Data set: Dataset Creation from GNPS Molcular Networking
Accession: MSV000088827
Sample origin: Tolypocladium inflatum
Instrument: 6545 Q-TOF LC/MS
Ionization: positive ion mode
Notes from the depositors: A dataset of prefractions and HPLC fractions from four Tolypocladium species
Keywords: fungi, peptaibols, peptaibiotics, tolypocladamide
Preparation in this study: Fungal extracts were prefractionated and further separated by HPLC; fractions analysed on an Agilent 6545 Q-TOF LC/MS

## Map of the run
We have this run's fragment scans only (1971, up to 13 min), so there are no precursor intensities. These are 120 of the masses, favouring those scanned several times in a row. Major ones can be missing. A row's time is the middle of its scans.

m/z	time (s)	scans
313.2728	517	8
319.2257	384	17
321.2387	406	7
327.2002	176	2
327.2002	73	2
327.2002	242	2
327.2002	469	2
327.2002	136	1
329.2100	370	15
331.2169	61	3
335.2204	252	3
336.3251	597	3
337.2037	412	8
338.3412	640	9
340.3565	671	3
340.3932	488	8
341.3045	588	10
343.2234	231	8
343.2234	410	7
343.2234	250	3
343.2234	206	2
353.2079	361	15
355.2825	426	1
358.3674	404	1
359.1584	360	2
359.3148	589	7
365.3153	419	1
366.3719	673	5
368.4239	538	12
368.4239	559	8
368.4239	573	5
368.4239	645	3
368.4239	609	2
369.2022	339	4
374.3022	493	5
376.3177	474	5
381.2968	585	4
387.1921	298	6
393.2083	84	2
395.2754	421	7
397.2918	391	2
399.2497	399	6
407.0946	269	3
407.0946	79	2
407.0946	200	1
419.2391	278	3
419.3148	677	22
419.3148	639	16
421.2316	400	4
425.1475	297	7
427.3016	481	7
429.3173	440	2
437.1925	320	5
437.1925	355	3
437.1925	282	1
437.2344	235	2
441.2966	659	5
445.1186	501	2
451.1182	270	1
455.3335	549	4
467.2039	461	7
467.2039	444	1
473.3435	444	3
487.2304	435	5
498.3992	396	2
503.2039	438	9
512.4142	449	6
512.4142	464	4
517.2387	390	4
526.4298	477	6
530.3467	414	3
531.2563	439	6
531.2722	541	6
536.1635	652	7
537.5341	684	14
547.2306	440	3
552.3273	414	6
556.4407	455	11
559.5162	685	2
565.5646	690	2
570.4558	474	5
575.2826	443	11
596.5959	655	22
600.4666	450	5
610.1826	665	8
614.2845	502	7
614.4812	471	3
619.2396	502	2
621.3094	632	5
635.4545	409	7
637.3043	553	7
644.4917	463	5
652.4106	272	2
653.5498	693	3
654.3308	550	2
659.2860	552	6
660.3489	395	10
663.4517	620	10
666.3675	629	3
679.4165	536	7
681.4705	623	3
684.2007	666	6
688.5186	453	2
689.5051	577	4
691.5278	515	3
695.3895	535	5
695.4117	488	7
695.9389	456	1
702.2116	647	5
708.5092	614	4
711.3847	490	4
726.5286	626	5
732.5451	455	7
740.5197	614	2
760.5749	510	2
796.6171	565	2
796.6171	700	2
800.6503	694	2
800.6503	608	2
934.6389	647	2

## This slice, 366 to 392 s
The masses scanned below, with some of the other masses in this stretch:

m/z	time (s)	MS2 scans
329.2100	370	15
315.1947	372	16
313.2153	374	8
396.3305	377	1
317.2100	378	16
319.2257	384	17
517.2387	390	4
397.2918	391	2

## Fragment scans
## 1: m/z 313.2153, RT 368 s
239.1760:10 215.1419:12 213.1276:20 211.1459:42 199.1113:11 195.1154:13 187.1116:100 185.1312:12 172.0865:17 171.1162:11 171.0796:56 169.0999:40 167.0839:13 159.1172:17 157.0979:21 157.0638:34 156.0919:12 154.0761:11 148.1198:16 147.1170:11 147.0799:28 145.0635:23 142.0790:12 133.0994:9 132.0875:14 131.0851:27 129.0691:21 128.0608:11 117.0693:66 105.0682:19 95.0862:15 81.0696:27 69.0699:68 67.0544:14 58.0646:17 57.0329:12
Ion C21H29O2+, likely [M+H]+ of C21H28O2; structure open.
Peak formulas, by exact mass: 215.1419 C15H19O+ (C6H10O lost); 213.1276 C15H17O+ (C6H12O lost); 199.1113 C14H15O+ (C7H14O lost); 195.1154 C15H15+ (C6H14O2 lost); 187.1116 C13H15O+ (C8H14O lost); 185.1312 C14H17+ (C7H12O2 lost); 171.1162 C13H15+ (C8H14O2 lost); 171.0796 C12H11O+ (C9H18O lost); 169.0999 C13H13+ (C8H16O2 lost); 159.1172 C12H15+ (C9H14O2 lost); 157.0638 C11H9O+ (C10H20O lost); 147.1170 C11H15+ (C10H14O2 lost); 147.0799 C10H11O+ (C11H18O lost); 131.0851 C10H11+ (C11H18O2 lost); 129.0691 C10H9+ (C11H20O2 lost); 117.0693 C9H9+ (C12H20O2 lost); 95.0862 C7H11+; 81.0696 C6H9+; 69.0699 C5H9+; 67.0544 C5H7+; 57.0329 C3H5O+

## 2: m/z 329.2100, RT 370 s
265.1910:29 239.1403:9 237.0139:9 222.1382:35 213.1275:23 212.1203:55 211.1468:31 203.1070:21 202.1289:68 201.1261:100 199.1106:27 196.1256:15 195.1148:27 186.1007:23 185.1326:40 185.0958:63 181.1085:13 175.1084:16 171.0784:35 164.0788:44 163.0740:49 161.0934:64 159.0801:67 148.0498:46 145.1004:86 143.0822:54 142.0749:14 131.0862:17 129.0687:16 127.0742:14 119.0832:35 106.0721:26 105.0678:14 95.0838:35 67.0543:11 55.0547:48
Composition C21H29O3+; not identified further.
Peak formulas, by exact mass: 213.1275 C15H17O+ (C6H12O2 lost); 212.1203 C15H16O+•; 211.1468 C16H19+ (C5H10O3 lost); 203.1070 C13H15O2+ (C8H14O lost); 201.1261 C14H17O+ (C7H12O2 lost); 199.1106 C14H15O+ (C7H14O2 lost); 196.1256 C15H16+•; 185.1326 C14H17+ (C7H12O3 lost); 185.0958 C13H13O+ (C8H16O2 lost); 159.0801 C11H11O+ (C10H18O2 lost); 145.1004 C11H13+ (C10H16O3 lost); 131.0862 C10H11+ (C11H18O3 lost); 129.0687 C10H9+; 127.0742 C7H11O2+; 67.0543 C5H7+; 55.0547 C4H7+

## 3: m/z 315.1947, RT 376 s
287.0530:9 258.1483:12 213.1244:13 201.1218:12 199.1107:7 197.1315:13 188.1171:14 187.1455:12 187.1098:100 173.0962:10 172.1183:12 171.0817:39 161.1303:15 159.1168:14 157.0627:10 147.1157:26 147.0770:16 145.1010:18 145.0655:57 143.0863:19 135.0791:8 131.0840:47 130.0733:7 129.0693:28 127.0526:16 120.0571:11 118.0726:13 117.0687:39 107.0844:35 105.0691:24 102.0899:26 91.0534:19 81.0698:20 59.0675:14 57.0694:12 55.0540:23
[M+H]+ of C20H26O3; best candidate, uncertain: CC(C)c1ccc2c(c1)C(=O)CC1C(C)(C(=O)O)CCCC21C.

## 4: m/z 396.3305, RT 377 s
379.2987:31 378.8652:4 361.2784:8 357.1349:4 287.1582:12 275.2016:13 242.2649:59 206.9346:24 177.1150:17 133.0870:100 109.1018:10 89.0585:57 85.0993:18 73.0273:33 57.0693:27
Tentative composition C20H46NO6+. This scan alone may not settle the call.

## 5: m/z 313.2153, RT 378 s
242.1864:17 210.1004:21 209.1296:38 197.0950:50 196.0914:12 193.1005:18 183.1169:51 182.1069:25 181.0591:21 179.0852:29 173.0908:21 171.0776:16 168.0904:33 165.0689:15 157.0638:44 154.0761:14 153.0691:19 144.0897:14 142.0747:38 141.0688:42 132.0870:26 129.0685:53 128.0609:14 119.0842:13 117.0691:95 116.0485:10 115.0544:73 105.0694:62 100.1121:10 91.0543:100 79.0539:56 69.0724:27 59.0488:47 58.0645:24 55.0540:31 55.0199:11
Composition C21H29O2+; not identified further.
Peak formulas, by exact mass: 197.0950 C14H13O+ (C7H16O lost); 183.1169 C14H15+ (C7H14O2 lost); 165.0689 C13H9+; 157.0638 C11H9O+ (C10H20O lost); 153.0691 C12H9+ (C9H20O2 lost); 141.0688 C11H9+ (C10H20O2 lost); 128.0609 C10H8+•; 117.0691 C9H9+ (C12H20O2 lost); 115.0544 C9H7+ (C12H22O2 lost); 105.0694 C8H9+; 91.0543 C7H7+; 79.0539 C6H7+; 59.0488 C3H7O+; 55.0540 C4H7+

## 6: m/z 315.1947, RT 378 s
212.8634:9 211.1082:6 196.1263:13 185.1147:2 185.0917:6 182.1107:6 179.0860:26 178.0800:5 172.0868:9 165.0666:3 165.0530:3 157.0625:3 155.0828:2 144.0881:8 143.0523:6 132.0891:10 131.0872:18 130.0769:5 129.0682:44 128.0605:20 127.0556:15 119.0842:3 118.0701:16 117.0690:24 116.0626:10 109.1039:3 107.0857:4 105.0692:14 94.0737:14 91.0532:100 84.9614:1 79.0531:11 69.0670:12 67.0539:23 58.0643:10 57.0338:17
Composition C20H27O3+; not identified further.
Peak formulas, by exact mass: 117.0690 C9H9+ (C11H18O3 lost); 116.0626 C9H8+•; 107.0857 C8H11+; 105.0692 C8H9+; 91.0532 C7H7+; 79.0531 C6H7+; 67.0539 C5H7+; 57.0338 C3H5O+

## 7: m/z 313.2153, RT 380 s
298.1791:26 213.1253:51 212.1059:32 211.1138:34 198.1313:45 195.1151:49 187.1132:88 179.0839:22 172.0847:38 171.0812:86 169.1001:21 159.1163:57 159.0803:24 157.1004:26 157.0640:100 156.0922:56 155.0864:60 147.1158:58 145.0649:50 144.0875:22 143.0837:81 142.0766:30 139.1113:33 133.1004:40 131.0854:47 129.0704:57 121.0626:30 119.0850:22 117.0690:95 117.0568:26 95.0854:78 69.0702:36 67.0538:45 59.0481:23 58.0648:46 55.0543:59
Composition C21H29O2+; not identified further.
Peak formulas, by exact mass: 171.0812 C12H11O+ (C9H18O lost); 169.1001 C13H13+ (C8H16O2 lost); 159.1163 C12H15+ (C9H14O2 lost); 159.0803 C11H11O+ (C10H18O lost); 157.1004 C12H13+ (C9H16O2 lost); 157.0640 C11H9O+ (C10H20O lost); 156.0922 C12H12+•; 147.1158 C11H15+ (C10H14O2 lost); 145.0649 C10H9O+ (C11H20O lost); 142.0766 C11H10+•; 139.1113 C9H15O+ (C12H14O lost); 133.1004 C10H13+ (C11H16O2 lost); 131.0854 C10H11+ (C11H18O2 lost); 129.0704 C10H9+ (C11H20O2 lost); 119.0850 C9H11+ (C12H18O2 lost); 117.0690 C9H9+ (C12H20O2 lost); 95.0854 C7H11+; 69.0702 C5H9+; 67.0538 C5H7+; 59.0481 C3H7O+; 55.0543 C4H7+

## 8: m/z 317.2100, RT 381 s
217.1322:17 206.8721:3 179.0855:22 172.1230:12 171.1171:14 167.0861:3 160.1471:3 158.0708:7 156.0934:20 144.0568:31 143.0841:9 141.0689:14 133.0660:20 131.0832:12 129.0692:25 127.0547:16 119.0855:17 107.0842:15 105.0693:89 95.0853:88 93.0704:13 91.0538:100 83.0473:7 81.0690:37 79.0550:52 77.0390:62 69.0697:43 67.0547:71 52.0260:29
Ion C20H29O3+, likely [M+H]+ of C20H28O3; structure open.
Peak formulas, by exact mass: 171.1171 C13H15+ (C7H14O3 lost); 156.0934 C12H12+•; 144.0568 C10H8O+•; 141.0689 C11H9+ (C9H20O3 lost); 129.0692 C10H9+ (C10H20O3 lost); 127.0547 C10H7+ (C10H22O3 lost); 119.0855 C9H11+ (C11H18O3 lost); 105.0693 C8H9+; 95.0853 C7H11+; 93.0704 C7H9+; 91.0538 C7H7+; 81.0690 C6H9+; 79.0550 C6H7+; 77.0390 C6H5+; 69.0697 C5H9+; 67.0547 C5H7+
Possible structures for C20H28O3 [M+H]+ (probability): Hardwickic acid, CC1CCC2(C)C(C(=O)O)=CCCC2C1(C)CCc1ccoc1 (0.04); C=C1CCC2C(C)(C)CCCC2(C)C1C1C=C(C=O)CC(=O)O1 (0.04); CC(C)c1ccc2c(c1)C(O)CC1C(C)(C(=O)O)CCCC21C (0.04); none of these (0.88)

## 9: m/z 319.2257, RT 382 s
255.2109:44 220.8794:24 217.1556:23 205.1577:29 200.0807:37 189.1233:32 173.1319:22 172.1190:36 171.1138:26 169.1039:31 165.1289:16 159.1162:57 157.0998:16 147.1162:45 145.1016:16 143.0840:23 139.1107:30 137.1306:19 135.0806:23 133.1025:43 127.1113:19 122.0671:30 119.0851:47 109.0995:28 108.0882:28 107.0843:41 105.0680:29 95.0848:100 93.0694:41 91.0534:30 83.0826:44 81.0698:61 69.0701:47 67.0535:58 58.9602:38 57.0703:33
Composition C20H31O3+; not identified further.
Peak formulas, by exact mass: 255.2109 C19H27+ (CH2O2 + H2O lost); 205.1577 C14H21O+ (C6H10O2 lost); 173.1319 C13H17+ (C7H14O3 lost); 159.1162 C12H15+ (C8H16O3 lost); 147.1162 C11H15+ (C9H16O3 lost); 145.1016 C11H13+ (C9H18O3 lost); 139.1107 C9H15O+ (C11H16O2 lost); 135.0806 C9H11O+ (C11H20O2 lost); 127.1113 C8H15O+ (C12H16O2 lost); 119.0851 C9H11+; 95.0848 C7H11+; 93.0694 C7H9+; 91.0534 C7H7+; 81.0698 C6H9+; 69.0701 C5H9+; 67.0535 C5H7+; 57.0703 C4H9+

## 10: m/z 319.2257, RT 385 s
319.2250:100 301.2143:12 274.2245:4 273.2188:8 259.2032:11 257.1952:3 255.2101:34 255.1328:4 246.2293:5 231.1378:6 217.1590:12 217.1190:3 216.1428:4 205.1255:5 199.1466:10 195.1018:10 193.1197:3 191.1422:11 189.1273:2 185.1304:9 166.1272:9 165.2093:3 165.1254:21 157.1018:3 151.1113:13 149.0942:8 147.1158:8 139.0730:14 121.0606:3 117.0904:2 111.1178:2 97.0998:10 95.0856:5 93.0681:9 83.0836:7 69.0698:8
Ion C20H31O3+, likely [M+H]+ of C20H30O3; structure open.

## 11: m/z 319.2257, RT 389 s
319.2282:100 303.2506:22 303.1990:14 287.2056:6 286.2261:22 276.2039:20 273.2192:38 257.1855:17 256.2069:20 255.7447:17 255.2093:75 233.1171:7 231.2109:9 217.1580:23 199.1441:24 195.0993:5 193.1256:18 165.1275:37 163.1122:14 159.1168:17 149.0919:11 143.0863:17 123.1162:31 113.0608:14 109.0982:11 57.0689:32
Ion C20H31O3+, likely [M+H]+ of C20H30O3; structure open.
Peak formulas, by exact mass: 319.2282 C20H31O3+ (precursor); 273.2192 C19H29O+ (CH2O2 lost); 255.2093 C19H27+ (CH2O2 + H2O lost); 233.1171 C14H17O3+ (C6H14 lost); 231.2109 C17H27+ (C3H4O3 lost); 217.1580 C15H21O+ (C5H10O2 lost); 165.1275 C11H17O+ (C9H14O2 lost); 163.1122 C11H15O+ (C9H16O2 lost); 159.1168 C12H15+ (C8H16O3 lost); 143.0863 C11H11+ (C9H20O3 lost); 123.1162 C9H15+ (C11H16O3 lost); 57.0689 C4H9+

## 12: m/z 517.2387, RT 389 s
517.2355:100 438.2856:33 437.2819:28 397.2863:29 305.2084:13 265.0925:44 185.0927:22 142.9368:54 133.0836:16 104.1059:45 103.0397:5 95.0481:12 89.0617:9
Neutral losses: SO3 to 437.2819. Low-mass fragments fit 104.1059 C5H14NO+, 103.0397 C4H7O3+.

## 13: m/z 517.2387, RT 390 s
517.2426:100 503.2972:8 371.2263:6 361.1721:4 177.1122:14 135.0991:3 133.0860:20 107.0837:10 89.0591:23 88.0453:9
Low-mass fragments fit 133.0860 C6H13O3+, 89.0591 C4H9O2+.

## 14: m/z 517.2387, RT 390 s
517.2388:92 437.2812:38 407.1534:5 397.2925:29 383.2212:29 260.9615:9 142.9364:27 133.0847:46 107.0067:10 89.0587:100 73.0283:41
Neutral losses: SO3 to 437.2812. Low-mass fragments fit 89.0587 C4H9O2+, 73.0283 C3H5O2+.

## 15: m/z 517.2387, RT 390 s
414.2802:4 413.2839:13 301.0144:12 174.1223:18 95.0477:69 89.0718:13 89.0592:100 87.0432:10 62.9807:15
Low-mass fragments fit 89.0718 C3H9N2O+, 89.0592 C4H9O2+, 87.0432 C4H7O2+.

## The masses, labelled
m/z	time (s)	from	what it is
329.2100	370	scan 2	C21H29O3+
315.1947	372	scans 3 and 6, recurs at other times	tentatively CC(C)c1ccc2c(c1)C(=O)CC1C(C)(C(=O)O)CCCC21C, C20H26O3 [M+H]+ (perhaps background, or a peak's tail)
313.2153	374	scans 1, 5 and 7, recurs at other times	probably C21H28O2 [M+H]+ (perhaps background, or a peak's tail)
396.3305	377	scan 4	tentatively C20H46NO6+
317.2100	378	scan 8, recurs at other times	probably C20H28O3 [M+H]+ (perhaps background, or a peak's tail)
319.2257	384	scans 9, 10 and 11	probably C20H30O3 [M+H]+
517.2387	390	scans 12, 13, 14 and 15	no label
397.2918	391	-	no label